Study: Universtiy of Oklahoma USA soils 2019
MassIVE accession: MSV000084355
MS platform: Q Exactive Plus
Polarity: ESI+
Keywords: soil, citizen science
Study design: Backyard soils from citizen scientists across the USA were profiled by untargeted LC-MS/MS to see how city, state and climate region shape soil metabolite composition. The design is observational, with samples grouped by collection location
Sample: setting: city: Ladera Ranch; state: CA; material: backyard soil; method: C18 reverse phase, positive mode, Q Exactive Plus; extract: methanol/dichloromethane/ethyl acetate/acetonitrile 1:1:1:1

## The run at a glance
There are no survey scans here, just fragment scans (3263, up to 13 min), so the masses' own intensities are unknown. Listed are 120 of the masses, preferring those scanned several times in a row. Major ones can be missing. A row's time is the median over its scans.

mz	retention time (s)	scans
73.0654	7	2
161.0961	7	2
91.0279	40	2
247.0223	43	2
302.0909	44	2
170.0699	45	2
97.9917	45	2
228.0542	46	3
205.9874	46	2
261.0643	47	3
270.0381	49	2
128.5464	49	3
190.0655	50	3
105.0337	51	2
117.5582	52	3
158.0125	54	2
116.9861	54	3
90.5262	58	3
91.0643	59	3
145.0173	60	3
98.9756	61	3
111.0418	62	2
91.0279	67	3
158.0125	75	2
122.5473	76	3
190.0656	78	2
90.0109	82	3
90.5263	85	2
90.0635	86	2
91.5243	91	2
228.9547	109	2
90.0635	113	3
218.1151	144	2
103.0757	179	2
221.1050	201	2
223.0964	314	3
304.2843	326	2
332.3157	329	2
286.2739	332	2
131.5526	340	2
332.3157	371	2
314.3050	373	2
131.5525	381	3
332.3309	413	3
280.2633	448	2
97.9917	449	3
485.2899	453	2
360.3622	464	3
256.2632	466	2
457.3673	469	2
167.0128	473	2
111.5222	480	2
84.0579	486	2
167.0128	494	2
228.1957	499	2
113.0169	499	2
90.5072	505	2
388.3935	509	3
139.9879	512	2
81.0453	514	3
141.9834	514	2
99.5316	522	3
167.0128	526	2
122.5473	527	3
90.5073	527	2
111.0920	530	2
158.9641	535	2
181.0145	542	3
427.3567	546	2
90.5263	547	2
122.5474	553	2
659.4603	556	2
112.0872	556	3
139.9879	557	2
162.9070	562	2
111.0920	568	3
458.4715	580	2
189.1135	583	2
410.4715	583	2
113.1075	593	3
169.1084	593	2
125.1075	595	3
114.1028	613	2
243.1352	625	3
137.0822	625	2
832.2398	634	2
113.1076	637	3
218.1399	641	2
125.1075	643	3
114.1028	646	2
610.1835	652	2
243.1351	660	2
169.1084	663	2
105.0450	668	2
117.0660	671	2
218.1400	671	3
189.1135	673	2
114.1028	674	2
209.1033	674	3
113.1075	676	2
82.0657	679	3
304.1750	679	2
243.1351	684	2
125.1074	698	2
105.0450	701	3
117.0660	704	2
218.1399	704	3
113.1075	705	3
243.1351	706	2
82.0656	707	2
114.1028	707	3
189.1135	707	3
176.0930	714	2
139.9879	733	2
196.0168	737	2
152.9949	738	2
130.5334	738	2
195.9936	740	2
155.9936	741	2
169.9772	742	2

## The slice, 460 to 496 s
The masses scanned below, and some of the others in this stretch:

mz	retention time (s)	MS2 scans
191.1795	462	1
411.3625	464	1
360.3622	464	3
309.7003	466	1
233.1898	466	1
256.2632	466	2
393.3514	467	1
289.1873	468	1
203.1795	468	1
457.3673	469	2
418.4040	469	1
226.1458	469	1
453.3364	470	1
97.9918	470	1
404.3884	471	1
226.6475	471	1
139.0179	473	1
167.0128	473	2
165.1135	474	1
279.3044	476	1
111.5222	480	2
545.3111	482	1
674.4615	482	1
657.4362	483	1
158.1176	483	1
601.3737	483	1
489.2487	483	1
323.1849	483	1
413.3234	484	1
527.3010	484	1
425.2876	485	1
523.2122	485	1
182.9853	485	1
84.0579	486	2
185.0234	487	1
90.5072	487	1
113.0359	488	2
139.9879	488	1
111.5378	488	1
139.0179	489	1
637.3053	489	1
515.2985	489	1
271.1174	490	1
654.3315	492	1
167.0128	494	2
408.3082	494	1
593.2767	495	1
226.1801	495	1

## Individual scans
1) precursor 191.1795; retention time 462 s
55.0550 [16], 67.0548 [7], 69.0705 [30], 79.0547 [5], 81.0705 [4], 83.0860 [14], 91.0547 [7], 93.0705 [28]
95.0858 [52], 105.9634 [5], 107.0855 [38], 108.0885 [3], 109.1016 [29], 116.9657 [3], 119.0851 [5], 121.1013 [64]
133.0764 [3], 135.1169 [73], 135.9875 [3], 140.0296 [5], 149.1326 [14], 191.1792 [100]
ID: Composition C14H23+; not identified further. Confidence 1.00.
Peaks: 55.0550 C4H7+ | 67.0548 C5H7+ | 69.0705 C5H9+ | 79.0547 C6H7+ | 81.0705 C6H9+ | 83.0860 C6H11+ | 91.0547 C7H7+ | 93.0705 C7H9+ (loss of C7H14) | 95.0858 C7H11+ (loss of C7H12) | 107.0855 C8H11+ (loss of C6H12) | 109.1016 C8H13+ (loss of C6H10) | 119.0851 C9H11+ (loss of C5H12) | 121.1013 C9H13+ (loss of C5H10) | 135.1169 C10H15+ (loss of C4H8) | 149.1326 C11H17+ (loss of C3H6) | 191.1792 C14H23+ (precursor)

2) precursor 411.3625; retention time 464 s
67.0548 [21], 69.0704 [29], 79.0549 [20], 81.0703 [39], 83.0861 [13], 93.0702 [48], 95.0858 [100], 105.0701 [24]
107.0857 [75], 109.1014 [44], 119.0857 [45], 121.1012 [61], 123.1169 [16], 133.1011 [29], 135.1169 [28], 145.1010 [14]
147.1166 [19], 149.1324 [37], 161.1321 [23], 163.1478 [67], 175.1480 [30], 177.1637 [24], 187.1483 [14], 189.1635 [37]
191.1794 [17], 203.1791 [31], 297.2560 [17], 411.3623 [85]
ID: Composition C29H47O+; not identified further. Confidence 1.00.
Peaks: 67.0548 C5H7+ | 69.0704 C5H9+ | 79.0549 C6H7+ | 81.0703 C6H9+ | 83.0861 C6H11+ | 93.0702 C7H9+ | 95.0858 C7H11+ | 105.0701 C8H9+ | 107.0857 C8H11+ | 109.1014 C8H13+ | 119.0857 C9H11+ | 121.1012 C9H13+ | 123.1169 C9H15+ | 133.1011 C10H13+ | 135.1169 C10H15+ | 145.1010 C11H13+ | 147.1166 C11H15+ | 149.1324 C11H17+ | 161.1321 C12H17+ | 163.1478 C12H19+ | 175.1480 C13H19+ | 177.1637 C13H21+ | 187.1483 C14H19+ | 189.1635 C14H21+ | 191.1794 C14H23+ | 203.1791 C15H23+ | 411.3623 C29H47O+ (precursor)

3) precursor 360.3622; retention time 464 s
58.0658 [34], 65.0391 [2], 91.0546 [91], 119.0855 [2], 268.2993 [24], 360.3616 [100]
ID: [M]+ of C25H46N: Cetalkonium, CCCCCCCCCCCCCCCC[N+](C)(C)Cc1ccccc1, or an isomer much like it. Confidence 0.97.
Peaks: 58.0658 C3H8N+ | 91.0546 C7H7+ | 360.3616 C25H46N+ (precursor)

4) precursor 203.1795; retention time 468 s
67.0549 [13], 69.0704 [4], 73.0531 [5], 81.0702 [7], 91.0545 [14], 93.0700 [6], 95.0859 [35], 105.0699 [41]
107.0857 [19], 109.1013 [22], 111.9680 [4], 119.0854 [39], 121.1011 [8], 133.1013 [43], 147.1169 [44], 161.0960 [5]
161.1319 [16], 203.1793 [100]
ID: Composition C15H23+; not identified further. Confidence 1.00.
Peaks: 67.0549 C5H7+ | 69.0704 C5H9+ | 81.0702 C6H9+ | 91.0545 C7H7+ | 93.0700 C7H9+ | 95.0859 C7H11+ | 105.0699 C8H9+ (loss of C7H14) | 107.0857 C8H11+ (loss of C7H12) | 109.1013 C8H13+ (loss of C7H10) | 119.0854 C9H11+ (loss of C6H12) | 121.1011 C9H13+ (loss of C6H10) | 133.1013 C10H13+ (loss of C5H10) | 147.1169 C11H15+ (loss of C4H8) | 161.1319 C12H17+ (loss of C3H6) | 203.1793 C15H23+ (precursor)

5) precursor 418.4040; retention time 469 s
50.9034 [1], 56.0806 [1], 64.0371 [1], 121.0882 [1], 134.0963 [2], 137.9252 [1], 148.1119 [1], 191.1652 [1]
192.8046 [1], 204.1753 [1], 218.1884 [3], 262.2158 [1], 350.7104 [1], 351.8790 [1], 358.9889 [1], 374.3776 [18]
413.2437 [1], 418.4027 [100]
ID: Ion formula probably C28H52NO+. Confidence 0.81.
Peaks: 134.0963 C9H12N+ | 148.1119 C10H14N+ | 204.1753 C14H22N+ | 374.3776 C26H48N+ (loss of C2H4O) | 418.4027 C28H52NO+ (precursor)

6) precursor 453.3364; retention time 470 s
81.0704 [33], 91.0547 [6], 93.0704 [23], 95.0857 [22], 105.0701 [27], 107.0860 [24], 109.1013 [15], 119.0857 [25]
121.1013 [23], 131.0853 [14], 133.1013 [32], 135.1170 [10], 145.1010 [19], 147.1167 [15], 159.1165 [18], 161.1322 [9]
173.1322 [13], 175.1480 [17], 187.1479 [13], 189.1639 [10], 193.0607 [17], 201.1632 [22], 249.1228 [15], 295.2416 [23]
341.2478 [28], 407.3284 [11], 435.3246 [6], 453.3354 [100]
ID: Composition C30H45O3+; not identified further. Confidence 1.00.
Peaks: 81.0704 C6H9+ | 91.0547 C7H7+ | 93.0704 C7H9+ | 95.0857 C7H11+ | 105.0701 C8H9+ | 107.0860 C8H11+ | 109.1013 C8H13+ | 119.0857 C9H11+ | 121.1013 C9H13+ | 131.0853 C10H11+ | 133.1013 C10H13+ | 135.1170 C10H15+ | 145.1010 C11H13+ | 147.1167 C11H15+ | 159.1165 C12H15+ | 161.1322 C12H17+ | 173.1322 C13H17+ | 175.1480 C13H19+ | 187.1479 C14H19+ | 189.1639 C14H21+ | 201.1632 C15H21+ | 295.2416 C22H31+ | 341.2478 C23H33O2+ | 453.3354 C30H45O3+ (precursor)

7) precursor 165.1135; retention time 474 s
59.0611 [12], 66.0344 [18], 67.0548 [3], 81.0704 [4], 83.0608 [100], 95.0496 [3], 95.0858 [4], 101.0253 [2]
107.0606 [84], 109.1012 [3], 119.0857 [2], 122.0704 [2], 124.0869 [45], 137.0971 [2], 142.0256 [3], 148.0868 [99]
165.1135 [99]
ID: Composition C8H13N4+; not identified further. Confidence 1.00.
Peaks: 59.0611 C2H7N2+ | 66.0344 C4H4N+ (loss of C4H9N3) | 81.0704 C6H9+ (loss of C2H4N4) | 83.0608 C4H7N2+ (loss of C4H6N2) | 107.0606 C6H7N2+ (loss of C2H6N2) | 124.0869 C6H10N3+ (loss of C2H3N) | 148.0868 C8H10N3+ (loss of NH3) | 165.1135 C8H13N4+ (precursor)

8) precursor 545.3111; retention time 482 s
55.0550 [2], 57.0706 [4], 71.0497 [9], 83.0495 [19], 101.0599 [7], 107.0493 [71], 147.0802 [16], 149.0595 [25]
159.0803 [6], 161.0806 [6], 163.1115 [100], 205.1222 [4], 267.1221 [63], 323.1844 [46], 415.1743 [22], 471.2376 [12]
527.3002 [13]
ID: Likely CC(C)(C)c1cc(CCC(=O)OCC(CO)(CO)COC(=O)CCc2ccc(O)c(C(C)(C)C)c2)ccc1O (C31H44O8, [M+H]+). Confidence 0.72.
Ranked candidates for C31H44O8 [M+H]+: CC(C)(C)c1cc(CCC(=O)OCC(CO)(CO)COC(=O)CCc2ccc(O)c(C(C)(C)C)c2)ccc1O (0.72) | other (0.28)
Peaks: 57.0706 C4H9+ | 71.0497 C4H7O+ | 83.0495 C5H7O+ | 101.0599 C5H9O2+ | 107.0493 C7H7O+ hydroxybenzyl | 147.0802 C10H11O+ | 149.0595 C9H9O2+ | 159.0803 C11H11O+ | 161.0806 C7H13O4+ | 163.1115 C11H15O+ | 471.2376 C27H35O7+ (loss of C4H10O) | 527.3002 C31H43O7+ (loss of H2O)

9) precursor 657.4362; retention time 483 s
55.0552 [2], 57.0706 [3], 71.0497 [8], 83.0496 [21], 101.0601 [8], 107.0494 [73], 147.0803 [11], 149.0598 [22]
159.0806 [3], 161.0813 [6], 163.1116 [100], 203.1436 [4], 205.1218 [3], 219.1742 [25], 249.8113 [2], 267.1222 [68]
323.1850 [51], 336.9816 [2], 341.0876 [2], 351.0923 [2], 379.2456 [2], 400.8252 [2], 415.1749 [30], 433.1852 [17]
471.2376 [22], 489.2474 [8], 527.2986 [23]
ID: Likely CC(C)(C)c1cc(CCC(=O)OCC(CO)(CO)COC(=O)CCc2cc(C(C)(C)C)c(O)c(C(C)(C)C)c2)cc(C(C)(C)C)c1O (C39H60O8, [M+H]+). Confidence 0.72. Class: Benzene and substituted derivatives.
Ranked candidates for C39H60O8 [M+H]+: CC(C)(C)c1cc(CCC(=O)OCC(CO)(CO)COC(=O)CCc2cc(C(C)(C)C)c(O)c(C(C)(C)C)c2)cc(C(C)(C)C)c1O (0.72) | other (0.28)
Peaks: 71.0497 C4H7O+ | 83.0496 C5H7O+ | 101.0601 C5H9O2+ | 107.0494 C7H7O+ hydroxybenzyl | 147.0803 C10H11O+ | 149.0598 C9H9O2+ | 161.0813 C7H13O4+ | 163.1116 C11H15O+ | 219.1742 C15H23O+ | 267.1222 C14H19O5+ | 323.1850 C18H27O5+ | 415.1749 C23H27O7+ | 433.1852 C23H29O8+ | 471.2376 C27H35O7+

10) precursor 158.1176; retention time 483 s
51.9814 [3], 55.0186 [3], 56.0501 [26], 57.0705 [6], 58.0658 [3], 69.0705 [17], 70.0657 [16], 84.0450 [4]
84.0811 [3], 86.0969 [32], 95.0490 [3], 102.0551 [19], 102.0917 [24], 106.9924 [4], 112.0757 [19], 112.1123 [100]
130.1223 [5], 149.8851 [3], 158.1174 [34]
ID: C8H16NO2+; most likely C8H15NO2 as [M+H]+. No structure assigned. Confidence 0.86.
Ranked candidates for C8H15NO2 [M+H]+: 2-(ethenylamino)-4-methylpentanoic acid, C=CNC(CC(C)C)C(=O)O (0.13) | 2-methyl-4-(2-methylpropyl)-1,3-oxazolidin-5-one, CC(C)CC1NC(C)OC1=O (0.04) | other (0.83)
Peaks: 56.0501 C3H6N+ | 57.0705 C4H9+ | 69.0705 C5H9+ (loss of C3H7NO2) | 70.0657 C4H8N+ (loss of C4H8O2) | 84.0450 C4H6NO+ (loss of C4H10O) | 86.0969 C5H12N+ (loss of C3H4O2) | 102.0551 C4H8NO2+ (loss of C4H8) | 102.0917 C5H12NO+ (loss of C3H4O) | 112.0757 C6H10NO+ (loss of C2H6O) | 112.1123 C7H14N+ (loss of CH2O2) | 130.1223 C7H16NO+ (loss of CO) | 158.1174 C8H16NO2+ (precursor)

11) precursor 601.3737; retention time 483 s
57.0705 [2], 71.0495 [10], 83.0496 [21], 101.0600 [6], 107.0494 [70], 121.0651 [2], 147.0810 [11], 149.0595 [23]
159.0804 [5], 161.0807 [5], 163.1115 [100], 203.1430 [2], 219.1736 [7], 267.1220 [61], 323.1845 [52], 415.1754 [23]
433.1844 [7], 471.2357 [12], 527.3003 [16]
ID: Ion formula probably C35H53O8+. Confidence 0.63.
Ranked candidates for C35H52O8 [M+H]+: CC(C)(C)c1cc(CCC(=O)OCC(CO)(CO)COC(=O)CCc2cc(C(C)(C)C)c(O)c(C(C)(C)C)c2)ccc1O (in silico) (0.16) | other (0.84)
Peaks: 71.0495 C4H7O+ | 83.0496 C5H7O+ | 101.0600 C5H9O2+ | 107.0494 C7H7O+ | 147.0810 C10H11O+ | 149.0595 C9H9O2+ | 159.0804 C11H11O+ | 161.0807 C7H13O4+ | 163.1115 C11H15O+ | 415.1754 C23H27O7+ | 527.3003 C31H43O7+ (loss of C4H10O)

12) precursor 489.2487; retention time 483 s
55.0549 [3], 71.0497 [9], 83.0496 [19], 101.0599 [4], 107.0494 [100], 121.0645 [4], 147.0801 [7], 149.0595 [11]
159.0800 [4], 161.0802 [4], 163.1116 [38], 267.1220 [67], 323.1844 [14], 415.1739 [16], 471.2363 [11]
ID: C27H37O8+; most likely C27H36O8 as [M+H]+. No structure assigned. Confidence 0.96.
Ranked candidates for C27H36O8 [M+H]+: CC(C)(C)c1cc(CCC(=O)OCC(CO)(CO)COC(=O)CCc2ccc(O)cc2)ccc1O (in silico) (0.19) | other (0.81)
Peaks: 71.0497 C4H7O+ | 83.0496 C5H7O+ | 101.0599 C5H9O2+ | 107.0494 C7H7O+ | 147.0801 C10H11O+ | 149.0595 C9H9O2+ | 159.0800 C11H11O+ | 163.1116 C11H15O+

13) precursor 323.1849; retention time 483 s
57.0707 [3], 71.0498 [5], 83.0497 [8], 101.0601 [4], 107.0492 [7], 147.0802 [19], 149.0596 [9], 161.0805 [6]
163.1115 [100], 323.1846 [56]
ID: Ion formula probably C18H27O5+. Confidence 0.60.
Ranked candidates for C18H26O5 [M+H]+: CC(C)(C)c1cc(CCC(=O)OCC2(CO)COC2)ccc1O (in silico) (0.14) | other (0.86)
Peaks: 71.0498 C4H7O+ | 83.0497 C5H7O+ | 101.0601 C5H9O2+ | 107.0492 C7H7O+ | 147.0802 C10H11O+ | 149.0596 C9H9O2+ | 161.0805 C7H13O4+ | 163.1115 C11H15O+ | 323.1846 C18H27O5+ (precursor)

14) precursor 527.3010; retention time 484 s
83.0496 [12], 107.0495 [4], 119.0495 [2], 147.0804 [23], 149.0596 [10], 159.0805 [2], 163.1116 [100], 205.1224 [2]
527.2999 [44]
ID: Elutes with scan 8, and together they fit one molecule, C31H44O8, as [M+H]+ there and [M+H-H2O]+ here. That would make the ion C31H43O7+.
Peaks: 83.0496 C5H7O+ | 147.0804 C10H11O+ | 149.0596 C9H9O2+ | 163.1116 C11H15O+ | 527.2999 C31H43O7+ (precursor)

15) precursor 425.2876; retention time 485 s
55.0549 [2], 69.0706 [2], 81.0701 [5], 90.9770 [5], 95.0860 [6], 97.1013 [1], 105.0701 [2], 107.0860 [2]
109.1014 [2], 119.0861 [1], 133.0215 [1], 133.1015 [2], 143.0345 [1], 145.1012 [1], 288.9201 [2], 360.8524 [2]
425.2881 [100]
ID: Low-mass fragments fit 145.1012 C11H13+, 143.0345 C6H7O4+, 133.1015 C10H13+, 119.0861 C9H11+, 109.1014 C8H13+, 107.0860 C8H11+, 105.0701 C8H9+, 97.1013 C7H13+, 95.0860 C7H11+, 81.0701 C6H9+, 55.0549 C4H7+. No formula scored well. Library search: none.

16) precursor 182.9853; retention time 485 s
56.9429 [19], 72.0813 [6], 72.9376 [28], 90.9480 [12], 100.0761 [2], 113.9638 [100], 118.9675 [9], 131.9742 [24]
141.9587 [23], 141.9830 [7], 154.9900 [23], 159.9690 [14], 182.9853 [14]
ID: Reads as inorganic or metal-containing ion. Confidence 0.80.

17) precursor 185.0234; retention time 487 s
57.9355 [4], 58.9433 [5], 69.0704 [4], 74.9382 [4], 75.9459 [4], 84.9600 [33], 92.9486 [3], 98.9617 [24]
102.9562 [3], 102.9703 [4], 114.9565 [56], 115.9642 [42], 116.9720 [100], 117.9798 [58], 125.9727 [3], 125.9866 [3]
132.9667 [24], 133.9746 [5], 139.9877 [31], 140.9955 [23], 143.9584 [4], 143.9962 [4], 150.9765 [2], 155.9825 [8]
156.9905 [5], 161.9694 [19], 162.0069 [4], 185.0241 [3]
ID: Reads as inorganic or metal-containing ion. Confidence 0.80.

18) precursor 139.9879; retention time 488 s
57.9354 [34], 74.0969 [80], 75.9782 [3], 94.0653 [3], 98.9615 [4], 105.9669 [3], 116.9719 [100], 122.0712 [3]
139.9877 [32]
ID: Reads as inorganic or metal-containing ion. This scan alone may not settle the call. Confidence 0.78.

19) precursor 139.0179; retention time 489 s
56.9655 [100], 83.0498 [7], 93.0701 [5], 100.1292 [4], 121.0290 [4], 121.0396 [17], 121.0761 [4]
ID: Reads as calcium adduct ion (CaC4H7N2O+). This scan alone may not settle the call. Confidence 0.90.

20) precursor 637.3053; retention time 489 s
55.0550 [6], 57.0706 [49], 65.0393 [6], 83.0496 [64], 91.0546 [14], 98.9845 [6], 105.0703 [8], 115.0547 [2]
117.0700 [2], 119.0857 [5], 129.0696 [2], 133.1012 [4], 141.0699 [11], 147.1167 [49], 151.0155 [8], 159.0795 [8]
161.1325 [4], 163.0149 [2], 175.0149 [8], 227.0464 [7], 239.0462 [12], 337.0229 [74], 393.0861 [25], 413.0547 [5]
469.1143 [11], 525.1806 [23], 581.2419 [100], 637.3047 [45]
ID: Ion formula probably C33H51O8P2+. Confidence 0.66.
Ranked candidates for C33H50O8P2 [M+H]+: CC(C)(C)c1ccc(OP2(=O)OCC3(CO2)COP(=O)(Oc2ccc(C(C)(C)C)cc2C(C)(C)C)OC3)c(C(C)(C)C)c1 (0.49) | other (0.51)
Peaks: 55.0550 C4H7+ | 57.0706 C4H9+ | 65.0393 C5H5+ | 83.0496 C5H7O+ | 91.0546 C7H7+ | 98.9845 H4O4P+ | 105.0703 C8H9+ | 119.0857 C9H11+ | 141.0699 C11H9+ | 147.1167 C11H15+ | 151.0155 C4H8O4P+ | 161.1325 C12H17+ | 175.0149 C6H8O4P+ | 227.0464 C10H12O4P+ | 393.0861 C15H23O8P2+ | 413.0547 C17H19O8P2+ | 525.1806 C25H35O8P2+ | 581.2419 C29H43O8P2+ (loss of C4H8) | 637.3047 C33H51O8P2+ (precursor)

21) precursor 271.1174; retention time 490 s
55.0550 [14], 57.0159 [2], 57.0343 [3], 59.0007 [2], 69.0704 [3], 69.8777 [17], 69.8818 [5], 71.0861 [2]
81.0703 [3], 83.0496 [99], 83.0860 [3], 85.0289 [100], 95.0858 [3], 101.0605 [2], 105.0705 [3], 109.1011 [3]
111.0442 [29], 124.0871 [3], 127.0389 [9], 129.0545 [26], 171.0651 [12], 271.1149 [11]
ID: Composition C13H19O6+; not identified further. Confidence 0.99.
Peaks: 55.0550 C4H7+ | 83.0496 C5H7O+ | 85.0289 C4H5O2+ | 111.0442 C6H7O2+ | 127.0389 C6H7O3+ | 129.0545 C6H9O3+ | 171.0651 C8H11O4+ | 271.1149 C13H19O6+ (precursor)

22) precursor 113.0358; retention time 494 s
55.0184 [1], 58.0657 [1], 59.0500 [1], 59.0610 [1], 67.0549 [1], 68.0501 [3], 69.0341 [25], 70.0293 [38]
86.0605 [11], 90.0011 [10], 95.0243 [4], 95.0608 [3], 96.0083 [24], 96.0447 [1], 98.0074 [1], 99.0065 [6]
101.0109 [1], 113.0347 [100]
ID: Tentatively Uracil, O=c1cc[nH]c(=O)[nH]1 (C4H4N2O2, [M+H]+). Confidence 0.52.
Ranked candidates for C4H4N2O2 [M+H]+: Uracil, O=c1cc[nH]c(=O)[nH]1 (0.52) | other (0.48)
Peaks: 70.0293 C3H4NO+ (loss of HNCO) | 95.0243 C4H3N2O+ (loss of H2O) | 96.0083 C4H2NO2+ (loss of NH3) | 113.0347 C4H5N2O2+ (precursor)

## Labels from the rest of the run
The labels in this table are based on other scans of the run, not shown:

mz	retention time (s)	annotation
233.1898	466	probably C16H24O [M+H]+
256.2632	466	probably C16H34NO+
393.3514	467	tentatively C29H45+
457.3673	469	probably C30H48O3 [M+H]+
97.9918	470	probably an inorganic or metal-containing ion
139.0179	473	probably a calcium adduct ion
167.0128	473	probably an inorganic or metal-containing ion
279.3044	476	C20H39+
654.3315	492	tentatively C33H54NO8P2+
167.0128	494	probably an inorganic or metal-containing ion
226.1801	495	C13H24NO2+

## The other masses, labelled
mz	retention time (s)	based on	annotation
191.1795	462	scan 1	C14H23+
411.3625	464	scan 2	C29H47O+
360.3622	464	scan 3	Cetalkonium or an isomer, C25H46N [M]+, usually a lab contaminant
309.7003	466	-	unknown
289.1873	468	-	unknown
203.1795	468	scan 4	C15H23+
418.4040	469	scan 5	tentatively C28H52NO+
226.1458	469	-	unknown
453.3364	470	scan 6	C30H45O3+
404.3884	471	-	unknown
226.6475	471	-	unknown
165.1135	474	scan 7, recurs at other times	C8H13N4+ (perhaps background, or a peak's tail)
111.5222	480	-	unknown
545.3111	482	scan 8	likely CC(C)(C)c1cc(CCC(=O)OCC(CO)(CO)COC(=O)CCc2ccc(O)c(C(C)(C)C)c2)ccc1O, C31H44O8 [M+H]+, usually a lab contaminant
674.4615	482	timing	probably [M+NH4]+ of the molecule that gives 657.4362 (C39H60O8), usually a lab contaminant
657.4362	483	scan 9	likely CC(C)(C)c1cc(CCC(=O)OCC(CO)(CO)COC(=O)CCc2cc(C(C)(C)C)c(O)c(C(C)(C)C)c2)cc(C(C)(C)C)c1O, C39H60O8 [M+H]+, usually a lab contaminant
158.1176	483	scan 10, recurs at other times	probably C8H15NO2 [M+H]+ (perhaps background, or a peak's tail)
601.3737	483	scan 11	tentatively C35H53O8+
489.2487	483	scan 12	probably C27H36O8 [M+H]+
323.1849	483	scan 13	tentatively C18H27O5+
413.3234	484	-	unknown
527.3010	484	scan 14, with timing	probably [M+H-H2O]+ of the molecule that gives 545.3111 (C31H44O8), usually a lab contaminant
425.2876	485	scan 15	unknown
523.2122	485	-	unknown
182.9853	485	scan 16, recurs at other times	probably an inorganic or metal-containing ion (perhaps background, or a peak's tail)
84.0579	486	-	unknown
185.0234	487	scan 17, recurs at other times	probably an inorganic or metal-containing ion (perhaps background, or a peak's tail)
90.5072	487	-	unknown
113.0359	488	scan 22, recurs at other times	tentatively Uracil, C4H4N2O2 [M+H]+ (perhaps background, or a peak's tail)
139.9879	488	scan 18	probably an inorganic or metal-containing ion
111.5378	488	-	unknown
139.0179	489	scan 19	probably a calcium adduct ion
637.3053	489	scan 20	tentatively C33H51O8P2+
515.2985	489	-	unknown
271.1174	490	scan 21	C13H19O6+
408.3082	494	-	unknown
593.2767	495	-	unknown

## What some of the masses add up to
- At 482 s, 2 masses probably come from one molecule, likely CC(C)(C)c1cc(CCC(=O)OCC(CO)(CO)COC(=O)CCc2ccc(O)c(C(C)(C)C)c2)ccc1O (C31H44O8), usually a lab contaminant: 545.3111 [M+H]+ and 527.3010 [M+H-H2O]+.
- At 483 s, 2 masses probably come from one molecule, likely CC(C)(C)c1cc(CCC(=O)OCC(CO)(CO)COC(=O)CCc2cc(C(C)(C)C)c(O)c(C(C)(C)C)c2)cc(C(C)(C)C)c1O (C39H60O8), usually a lab contaminant: 657.4362 [M+H]+ and 674.4615 [M+NH4]+.